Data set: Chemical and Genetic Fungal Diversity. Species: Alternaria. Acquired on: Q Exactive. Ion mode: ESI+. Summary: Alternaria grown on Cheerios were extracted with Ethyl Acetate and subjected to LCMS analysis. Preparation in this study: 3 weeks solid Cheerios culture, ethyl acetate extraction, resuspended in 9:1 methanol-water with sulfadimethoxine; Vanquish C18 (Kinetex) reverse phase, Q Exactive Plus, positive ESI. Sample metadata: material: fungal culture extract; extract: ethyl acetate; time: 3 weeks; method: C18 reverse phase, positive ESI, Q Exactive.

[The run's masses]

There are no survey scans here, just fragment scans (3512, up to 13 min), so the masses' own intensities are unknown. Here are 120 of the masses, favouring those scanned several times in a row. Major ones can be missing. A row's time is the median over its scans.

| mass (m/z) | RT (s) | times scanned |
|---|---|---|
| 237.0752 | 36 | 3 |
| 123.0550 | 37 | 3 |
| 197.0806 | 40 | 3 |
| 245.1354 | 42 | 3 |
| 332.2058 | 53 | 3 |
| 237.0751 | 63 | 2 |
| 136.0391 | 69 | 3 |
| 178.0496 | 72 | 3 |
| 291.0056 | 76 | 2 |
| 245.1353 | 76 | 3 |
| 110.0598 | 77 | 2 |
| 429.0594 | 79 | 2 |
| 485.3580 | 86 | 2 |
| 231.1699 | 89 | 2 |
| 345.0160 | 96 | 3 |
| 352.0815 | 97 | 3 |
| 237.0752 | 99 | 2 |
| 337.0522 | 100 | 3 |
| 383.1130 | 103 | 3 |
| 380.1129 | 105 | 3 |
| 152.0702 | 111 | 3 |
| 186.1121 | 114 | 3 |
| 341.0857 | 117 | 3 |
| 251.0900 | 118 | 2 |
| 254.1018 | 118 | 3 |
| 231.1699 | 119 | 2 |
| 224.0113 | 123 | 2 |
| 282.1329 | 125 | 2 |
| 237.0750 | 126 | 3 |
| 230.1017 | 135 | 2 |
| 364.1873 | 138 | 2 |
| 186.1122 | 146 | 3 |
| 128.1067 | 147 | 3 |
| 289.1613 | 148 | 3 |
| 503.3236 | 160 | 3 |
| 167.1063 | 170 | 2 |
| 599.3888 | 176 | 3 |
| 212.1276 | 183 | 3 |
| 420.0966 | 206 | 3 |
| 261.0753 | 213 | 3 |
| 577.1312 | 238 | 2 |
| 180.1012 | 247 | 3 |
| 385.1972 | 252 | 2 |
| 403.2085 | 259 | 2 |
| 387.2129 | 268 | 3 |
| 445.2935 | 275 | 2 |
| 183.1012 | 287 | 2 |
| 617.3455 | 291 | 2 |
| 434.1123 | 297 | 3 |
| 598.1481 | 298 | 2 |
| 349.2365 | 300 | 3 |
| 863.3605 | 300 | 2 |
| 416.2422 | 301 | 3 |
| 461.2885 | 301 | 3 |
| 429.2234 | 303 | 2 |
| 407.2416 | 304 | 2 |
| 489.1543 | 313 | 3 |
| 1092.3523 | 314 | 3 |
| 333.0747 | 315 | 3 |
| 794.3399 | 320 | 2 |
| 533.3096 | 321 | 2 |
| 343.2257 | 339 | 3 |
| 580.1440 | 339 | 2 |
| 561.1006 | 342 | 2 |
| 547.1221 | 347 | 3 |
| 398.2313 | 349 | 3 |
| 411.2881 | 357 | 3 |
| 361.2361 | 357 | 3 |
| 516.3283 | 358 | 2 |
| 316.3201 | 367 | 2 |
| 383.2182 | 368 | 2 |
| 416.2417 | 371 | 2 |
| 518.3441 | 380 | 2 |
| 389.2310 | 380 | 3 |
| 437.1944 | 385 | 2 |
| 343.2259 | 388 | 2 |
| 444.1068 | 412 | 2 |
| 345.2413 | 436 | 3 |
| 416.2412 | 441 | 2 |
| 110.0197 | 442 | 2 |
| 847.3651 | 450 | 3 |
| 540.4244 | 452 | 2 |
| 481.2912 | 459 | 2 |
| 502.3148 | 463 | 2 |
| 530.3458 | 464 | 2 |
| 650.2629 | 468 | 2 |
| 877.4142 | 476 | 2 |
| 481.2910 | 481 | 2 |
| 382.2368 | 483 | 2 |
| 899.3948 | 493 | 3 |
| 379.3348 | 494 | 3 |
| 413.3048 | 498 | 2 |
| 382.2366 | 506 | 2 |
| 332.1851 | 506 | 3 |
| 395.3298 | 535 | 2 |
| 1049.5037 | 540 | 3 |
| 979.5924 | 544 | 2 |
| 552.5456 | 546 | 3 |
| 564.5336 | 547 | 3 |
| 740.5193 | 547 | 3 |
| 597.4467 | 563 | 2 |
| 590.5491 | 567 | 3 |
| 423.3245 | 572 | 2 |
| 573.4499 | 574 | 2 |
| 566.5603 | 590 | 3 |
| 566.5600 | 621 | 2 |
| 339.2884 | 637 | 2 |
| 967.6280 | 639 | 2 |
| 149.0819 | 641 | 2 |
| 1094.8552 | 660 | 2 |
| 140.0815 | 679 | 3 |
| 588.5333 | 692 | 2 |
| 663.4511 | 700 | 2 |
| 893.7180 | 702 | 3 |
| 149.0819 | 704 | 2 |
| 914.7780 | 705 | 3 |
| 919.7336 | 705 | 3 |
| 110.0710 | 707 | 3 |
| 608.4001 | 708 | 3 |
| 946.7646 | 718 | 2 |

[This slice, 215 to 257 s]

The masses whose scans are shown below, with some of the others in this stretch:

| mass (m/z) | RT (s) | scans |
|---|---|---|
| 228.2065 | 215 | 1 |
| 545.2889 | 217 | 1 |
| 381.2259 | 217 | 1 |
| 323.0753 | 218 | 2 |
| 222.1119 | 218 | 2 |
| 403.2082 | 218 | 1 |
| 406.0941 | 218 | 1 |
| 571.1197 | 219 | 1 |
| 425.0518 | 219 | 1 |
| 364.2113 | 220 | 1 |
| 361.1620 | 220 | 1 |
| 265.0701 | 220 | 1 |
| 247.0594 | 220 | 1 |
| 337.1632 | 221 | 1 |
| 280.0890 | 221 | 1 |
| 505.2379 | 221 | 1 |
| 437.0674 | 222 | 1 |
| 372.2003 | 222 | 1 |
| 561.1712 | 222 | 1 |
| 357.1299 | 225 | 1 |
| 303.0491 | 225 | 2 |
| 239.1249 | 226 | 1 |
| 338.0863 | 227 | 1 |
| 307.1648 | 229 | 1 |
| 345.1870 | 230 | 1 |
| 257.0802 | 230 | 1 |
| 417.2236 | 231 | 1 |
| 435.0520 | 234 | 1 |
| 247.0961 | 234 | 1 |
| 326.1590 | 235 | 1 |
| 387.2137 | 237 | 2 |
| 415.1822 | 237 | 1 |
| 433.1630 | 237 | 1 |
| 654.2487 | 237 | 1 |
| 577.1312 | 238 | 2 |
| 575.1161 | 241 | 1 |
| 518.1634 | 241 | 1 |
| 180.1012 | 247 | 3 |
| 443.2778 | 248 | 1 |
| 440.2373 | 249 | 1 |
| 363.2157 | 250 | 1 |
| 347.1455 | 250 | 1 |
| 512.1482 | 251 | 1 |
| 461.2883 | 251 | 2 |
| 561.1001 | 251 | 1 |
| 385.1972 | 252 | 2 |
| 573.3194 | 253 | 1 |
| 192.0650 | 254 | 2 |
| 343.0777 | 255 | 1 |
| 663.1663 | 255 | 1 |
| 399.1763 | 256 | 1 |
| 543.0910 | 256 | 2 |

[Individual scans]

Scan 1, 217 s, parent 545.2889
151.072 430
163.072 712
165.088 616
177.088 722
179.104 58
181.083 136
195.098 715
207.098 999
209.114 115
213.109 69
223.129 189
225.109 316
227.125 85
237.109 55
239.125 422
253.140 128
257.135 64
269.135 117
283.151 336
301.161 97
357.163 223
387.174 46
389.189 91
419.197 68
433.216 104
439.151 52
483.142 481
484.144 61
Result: No confident match or formula.

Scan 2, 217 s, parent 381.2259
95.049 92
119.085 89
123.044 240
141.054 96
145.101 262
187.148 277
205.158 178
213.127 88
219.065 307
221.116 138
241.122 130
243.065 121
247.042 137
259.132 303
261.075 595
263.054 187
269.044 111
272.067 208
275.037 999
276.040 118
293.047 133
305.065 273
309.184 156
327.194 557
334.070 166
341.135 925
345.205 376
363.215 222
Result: Likely formula C21H32O6 ([M+H]+, ion C21H33O6+). Some main peaks are unassigned, so the spectrum may be mixed.

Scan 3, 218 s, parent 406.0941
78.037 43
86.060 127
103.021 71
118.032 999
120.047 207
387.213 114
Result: Tentative composition C19H20NO7S+.
Peaks:
- 78.037 C2H8NS+
- 86.060 C4H8NO+
- 103.021 C4H7OS+
- 118.032 C4H8NOS+
- 120.047 C4H10NOS+

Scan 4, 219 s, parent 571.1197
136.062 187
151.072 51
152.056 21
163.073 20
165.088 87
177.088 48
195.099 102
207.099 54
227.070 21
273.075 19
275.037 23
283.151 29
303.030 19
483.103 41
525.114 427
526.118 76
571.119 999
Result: Likely formula C29H24O11 ([M+Na]+, ion C29H24NaO11+). Another ion of the same compound would help confirm this.
Peaks:
- 151.072 C7H12NaO2+
- 163.073 C8H12NaO2+
- 177.088 C9H14NaO2+
- 227.070 C14H11O3+
- 273.075 C15H13O5+
- 275.037 C8H12NaO9+
- 483.103 C26H20NaO8+ (C3H4O3 lost)
- 525.114 C28H22NaO9+ (CH2O2 lost)
- 571.119 C29H24NaO11+ (precursor)

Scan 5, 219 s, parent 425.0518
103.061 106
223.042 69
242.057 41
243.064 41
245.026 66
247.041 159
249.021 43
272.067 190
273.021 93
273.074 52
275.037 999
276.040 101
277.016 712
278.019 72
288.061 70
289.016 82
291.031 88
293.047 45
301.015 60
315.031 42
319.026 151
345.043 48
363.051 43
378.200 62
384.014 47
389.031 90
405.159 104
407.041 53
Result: Formula candidates: C17H14N4NaO6S+ 0.10.

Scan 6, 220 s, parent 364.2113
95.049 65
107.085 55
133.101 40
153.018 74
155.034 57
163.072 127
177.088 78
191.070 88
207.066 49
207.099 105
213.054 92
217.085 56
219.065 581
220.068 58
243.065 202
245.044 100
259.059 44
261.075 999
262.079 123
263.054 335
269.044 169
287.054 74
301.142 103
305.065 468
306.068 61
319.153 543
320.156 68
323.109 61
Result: Likely formula C20H26O5 ([M+NH4]+, ion C20H30NO5+). Some main peaks are unassigned, so the spectrum may be mixed.

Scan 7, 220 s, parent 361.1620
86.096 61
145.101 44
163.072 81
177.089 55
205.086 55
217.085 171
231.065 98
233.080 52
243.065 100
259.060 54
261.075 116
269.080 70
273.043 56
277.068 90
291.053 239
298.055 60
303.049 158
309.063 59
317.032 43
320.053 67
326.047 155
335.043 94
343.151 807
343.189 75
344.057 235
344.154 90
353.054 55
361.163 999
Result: Tentative composition C18H26NaO6+. This scan alone may not settle the call.

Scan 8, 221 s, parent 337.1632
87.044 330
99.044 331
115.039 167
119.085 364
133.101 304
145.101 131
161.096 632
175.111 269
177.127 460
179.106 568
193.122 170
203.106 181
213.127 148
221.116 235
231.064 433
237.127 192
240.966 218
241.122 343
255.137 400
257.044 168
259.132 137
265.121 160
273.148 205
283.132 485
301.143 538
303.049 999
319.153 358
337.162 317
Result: Likely formula C18H24O6 ([M+H]+, ion C18H25O6+).
Peaks:
- 87.044 C4H7O2+
- 99.044 C5H7O2+
- 115.039 C5H7O3+
- 119.085 C9H11+
- 133.101 C10H13+
- 145.101 C11H13+
- 161.096 C11H13O+
- 175.111 C12H15O+
- 177.127 C12H17O+
- 179.106 C11H15O2+
- 193.122 C12H17O2+
- 203.106 C13H15O2+
- 213.127 C15H17O+
- 221.116 C13H17O3+
- 237.127 C17H17O+
- 241.122 C16H17O2+
- 255.137 C17H19O2+
- 259.132 C16H19O3+ (C2H6O3 lost)
- 265.121 C18H17O2+
- 273.148 C17H21O3+ (CH2O2 + H2O lost)
- 283.132 C18H19O3+ (3 H2O lost)
- 301.143 C18H21O4+ (2 H2O lost)
- 319.153 C18H23O5+ (H2O lost)
- 337.162 C18H25O6+ (precursor)

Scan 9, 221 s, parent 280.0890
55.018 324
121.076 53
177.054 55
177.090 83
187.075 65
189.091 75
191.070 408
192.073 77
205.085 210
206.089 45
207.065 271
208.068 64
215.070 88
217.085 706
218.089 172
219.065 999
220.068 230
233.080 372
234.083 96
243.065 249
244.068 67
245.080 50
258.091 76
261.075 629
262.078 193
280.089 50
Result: Tentative composition C14H15O6+. The selected precursor is its M+1 isotope peak.

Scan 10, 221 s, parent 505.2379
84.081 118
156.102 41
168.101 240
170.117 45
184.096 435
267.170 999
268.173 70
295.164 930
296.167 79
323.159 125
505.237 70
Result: Formula candidates: C23H41N2O6S2+ 0.23. Fragments with one fitting formula: 84.081 C5H10N+.

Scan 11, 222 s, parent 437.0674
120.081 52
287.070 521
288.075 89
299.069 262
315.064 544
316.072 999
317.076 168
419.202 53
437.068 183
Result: Formula candidates: C15H21N2O9S2+ 0.34. Fragments with one fitting formula: 120.081 C8H10N+.

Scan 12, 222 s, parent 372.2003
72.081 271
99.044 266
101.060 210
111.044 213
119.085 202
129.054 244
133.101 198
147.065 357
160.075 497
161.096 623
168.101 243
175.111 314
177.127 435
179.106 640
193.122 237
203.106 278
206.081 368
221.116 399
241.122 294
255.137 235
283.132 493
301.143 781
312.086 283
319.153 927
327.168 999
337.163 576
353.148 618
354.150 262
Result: The ion is C18H30NO7+.
Peaks:
- 99.044 C5H7O2+
- 101.060 C5H9O2+
- 111.044 C6H7O2+
- 119.085 C9H11+
- 129.054 C6H9O3+
- 133.101 C10H13+
- 147.065 C6H11O4+
- 160.075 C10H10NO+
- 161.096 C11H13O+
- 168.101 C9H14NO2+
- 175.111 C12H15O+
- 177.127 C12H17O+
- 179.106 C11H15O2+
- 193.122 C12H17O2+
- 203.106 C13H15O2+
- 221.116 C13H17O3+
- 241.122 C16H17O2+
- 255.137 C17H19O2+
- 283.132 C18H19O3+
- 301.143 C18H21O4+
- 319.153 C18H23O5+ (2 H2O + NH3 lost)
- 337.163 C18H25O6+ (H2O + NH3 lost)

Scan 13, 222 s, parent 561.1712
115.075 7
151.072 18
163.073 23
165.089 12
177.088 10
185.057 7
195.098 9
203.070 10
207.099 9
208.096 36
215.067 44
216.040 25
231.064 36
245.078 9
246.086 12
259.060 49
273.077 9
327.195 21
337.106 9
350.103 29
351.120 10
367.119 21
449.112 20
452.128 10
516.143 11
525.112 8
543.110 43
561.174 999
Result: Fragments with one fitting formula: 115.075 C6H11O2+.

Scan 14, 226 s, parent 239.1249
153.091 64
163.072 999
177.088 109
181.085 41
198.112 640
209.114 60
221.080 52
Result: The ion is C11H20NaO4+. Another ion of the same compound would help confirm this.
Peaks:
- 153.091 C9H13O2+
- 163.072 C8H12NaO2+ (C3H8O2 lost)
- 177.088 C9H14NaO2+ (C2H6O2 lost)
- 209.114 C10H18NaO3+ (CH2O lost)

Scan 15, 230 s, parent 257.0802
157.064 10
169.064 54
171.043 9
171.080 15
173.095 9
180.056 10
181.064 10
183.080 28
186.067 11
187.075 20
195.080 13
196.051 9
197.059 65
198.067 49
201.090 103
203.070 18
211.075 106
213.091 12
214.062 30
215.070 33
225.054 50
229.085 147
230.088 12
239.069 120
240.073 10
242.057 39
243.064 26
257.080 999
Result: Level 3: related to the [M+H-H2O]+ ion of Altenuene, COc1cc(O)c2c(c1)C1=CC(O)C(O)CC1(C)OC2=O, with -H2O (-18.0106 Da). That gives C15H13O4+. The link is tentative.
Peaks:
- 157.064 C11H9O+
- 169.064 C12H9O+ (C3H4O3 lost)
- 171.043 C11H7O2+ (C4H6O2 lost)
- 171.080 C12H11O+ (C3H2O3 lost)
- 181.064 C13H9O+ (C2H4O3 lost)
- 183.080 C13H11O+ (C2H2O3 lost)
- 187.075 C12H11O2+ (C3H2O2 lost)
- 195.080 C14H11O+ (CH2O3 lost)
- 197.059 C13H9O2+ (C2H4O2 lost)
- 198.067 C13H10O2+•
- 201.090 C13H13O2+ (C2O2 lost)
- 211.075 C14H11O2+ (CH2O2 lost)
- 213.091 C14H13O2+ (CO2 lost)
- 214.062 C13H10O3+•
- 215.070 C13H11O3+ (C2H2O lost)
- 225.054 C14H9O3+ (CH4O lost)
- 229.085 C14H13O3+ (CO lost)
- 239.069 C15H11O3+ (H2O lost)
- 242.057 C14H10O4+•
- 257.080 C15H13O4+ (precursor)

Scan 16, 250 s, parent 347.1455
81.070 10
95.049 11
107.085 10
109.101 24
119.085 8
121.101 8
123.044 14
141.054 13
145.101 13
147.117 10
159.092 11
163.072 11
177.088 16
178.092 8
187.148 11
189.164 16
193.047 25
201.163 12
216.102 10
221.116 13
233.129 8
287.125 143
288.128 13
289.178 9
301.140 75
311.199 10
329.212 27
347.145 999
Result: Likely formula C17H24O6 ([M+Na]+, ion C17H24NaO6+).
Peaks:
- 81.070 C6H9+
- 95.049 C6H7O+
- 107.085 C8H11+
- 109.101 C8H13+
- 119.085 C9H11+
- 121.101 C9H13+
- 123.044 C7H7O2+
- 141.054 C7H9O3+
- 145.101 C11H13+
- 147.117 C11H15+
- 163.072 C8H12NaO2+
- 177.088 C9H14NaO2+
- 187.148 C14H19+
- 189.164 C14H21+
- 193.047 C8H10NaO4+
- 201.163 C15H21+
- 221.116 C13H17O3+
- 287.125 C15H20NaO4+ (C2H4O2 lost)
- 301.140 C16H22NaO4+ (CH2O2 lost)
- 347.145 C17H24NaO6+ (precursor)

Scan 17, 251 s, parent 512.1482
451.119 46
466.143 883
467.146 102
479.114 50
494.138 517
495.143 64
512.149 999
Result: The ion is best explained as C23H20F2N7O5+.
Peaks:
- 466.143 C22H18F2N7O3+ (CH2O2 lost)
- 494.138 C23H18F2N7O4+ (H2O lost)
- 512.149 C23H20F2N7O5+ (precursor)

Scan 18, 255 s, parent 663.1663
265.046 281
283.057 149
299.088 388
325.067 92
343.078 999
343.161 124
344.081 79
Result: The ion is C32H32NaO14+.
Peaks:
- 265.046 C14H10NaO4+
- 283.057 C14H12NaO5+
- 299.088 C15H16NaO5+
- 325.067 C16H14NaO6+
- 343.078 C16H16NaO7+

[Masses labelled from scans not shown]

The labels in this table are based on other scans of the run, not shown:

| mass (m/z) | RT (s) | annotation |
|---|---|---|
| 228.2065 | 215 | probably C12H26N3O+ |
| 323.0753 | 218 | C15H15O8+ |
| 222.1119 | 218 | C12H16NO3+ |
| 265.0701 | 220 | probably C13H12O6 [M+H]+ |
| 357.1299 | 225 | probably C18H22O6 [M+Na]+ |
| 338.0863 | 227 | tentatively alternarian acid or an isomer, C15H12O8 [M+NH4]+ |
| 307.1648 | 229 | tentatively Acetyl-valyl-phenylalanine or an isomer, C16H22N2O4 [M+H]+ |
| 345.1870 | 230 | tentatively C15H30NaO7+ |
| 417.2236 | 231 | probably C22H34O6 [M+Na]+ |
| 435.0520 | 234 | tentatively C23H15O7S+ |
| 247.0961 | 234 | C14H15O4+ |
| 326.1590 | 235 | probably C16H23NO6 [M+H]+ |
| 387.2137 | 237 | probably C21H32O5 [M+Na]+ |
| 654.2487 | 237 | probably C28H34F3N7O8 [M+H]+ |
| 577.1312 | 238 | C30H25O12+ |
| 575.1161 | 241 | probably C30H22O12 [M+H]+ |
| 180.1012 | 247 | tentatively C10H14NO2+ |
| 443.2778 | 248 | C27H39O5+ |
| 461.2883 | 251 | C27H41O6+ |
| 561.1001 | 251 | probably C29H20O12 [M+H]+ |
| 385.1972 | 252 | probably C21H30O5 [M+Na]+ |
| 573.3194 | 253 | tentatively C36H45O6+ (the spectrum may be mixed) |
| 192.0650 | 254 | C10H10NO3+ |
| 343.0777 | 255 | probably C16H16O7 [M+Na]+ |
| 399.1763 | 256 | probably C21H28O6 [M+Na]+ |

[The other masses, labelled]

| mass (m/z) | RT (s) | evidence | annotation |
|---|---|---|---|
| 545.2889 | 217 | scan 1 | unassigned |
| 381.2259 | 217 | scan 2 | probably C21H32O6 [M+H]+ (the spectrum may be mixed) |
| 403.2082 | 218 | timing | probably [M+Na]+ of the molecule that gives 381.2259 (C21H32O6) |
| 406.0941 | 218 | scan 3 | tentatively C19H20NO7S+ |
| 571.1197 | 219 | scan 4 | probably C29H24O11 [M+Na]+ |
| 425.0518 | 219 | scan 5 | unassigned |
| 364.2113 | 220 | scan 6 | probably C20H26O5 [M+NH4]+ (the spectrum may be mixed) |
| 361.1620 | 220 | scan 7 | tentatively C18H26NaO6+ |
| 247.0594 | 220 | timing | probably [M+H-H2O]+ of the molecule that gives 265.0701 (C13H12O6) |
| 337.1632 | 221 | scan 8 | probably C18H24O6 [M+H]+ |
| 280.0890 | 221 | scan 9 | perhaps an isotope peak of C14H15O6+ |
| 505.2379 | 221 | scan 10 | unassigned |
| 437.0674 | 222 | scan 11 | unassigned |
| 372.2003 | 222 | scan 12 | C18H30NO7+ |
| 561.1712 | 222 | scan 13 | unassigned |
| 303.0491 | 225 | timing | probably [M+H-H2O]+ of the molecule that gives 338.0863 (tentatively alternarian acid or an isomer) |
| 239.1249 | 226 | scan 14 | probably C11H20NaO4+ |
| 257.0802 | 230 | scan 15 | C15H13O4+ |
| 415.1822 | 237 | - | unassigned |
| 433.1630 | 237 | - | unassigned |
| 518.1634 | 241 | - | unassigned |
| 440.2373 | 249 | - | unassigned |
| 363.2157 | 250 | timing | probably [M+H]+ of the molecule that gives 385.1972 (C21H30O5) |
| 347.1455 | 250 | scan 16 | probably C17H24O6 [M+Na]+ |
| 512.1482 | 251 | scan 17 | C23H20F2N7O5+ |
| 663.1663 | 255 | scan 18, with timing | probably [2M+Na]+ of the molecule that gives 343.0777 (C16H16O7) |
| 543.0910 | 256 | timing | probably [M+H-H2O]+ of the molecule that gives 561.1001 (C29H20O12) |

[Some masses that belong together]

- At 217 s, 2 masses probably come from one molecule, C21H32O6: 381.2259 [M+H]+ and 403.2082 [M+Na]+.
- At 220 s, 2 masses probably come from one molecule, C13H12O6: 265.0701 [M+H]+ and 247.0594 [M+H-H2O]+.
- At 227 s, 2 masses probably come from one molecule, tentatively alternarian acid or an isomer (C15H12O8): 338.0863 [M+NH4]+ and 303.0491 [M+H-H2O]+.
- At 251 s, 2 masses probably come from one molecule, C29H20O12: 561.1001 [M+H]+ and 543.0910 [M+H-H2O]+.
- At 252 s, 2 masses probably come from one molecule, C21H30O5: 385.1972 [M+Na]+ and 363.2157 [M+H]+.
- At 255 s, 2 masses probably come from one molecule, C16H16O7: 343.0777 [M+Na]+ and 663.1663 [2M+Na]+.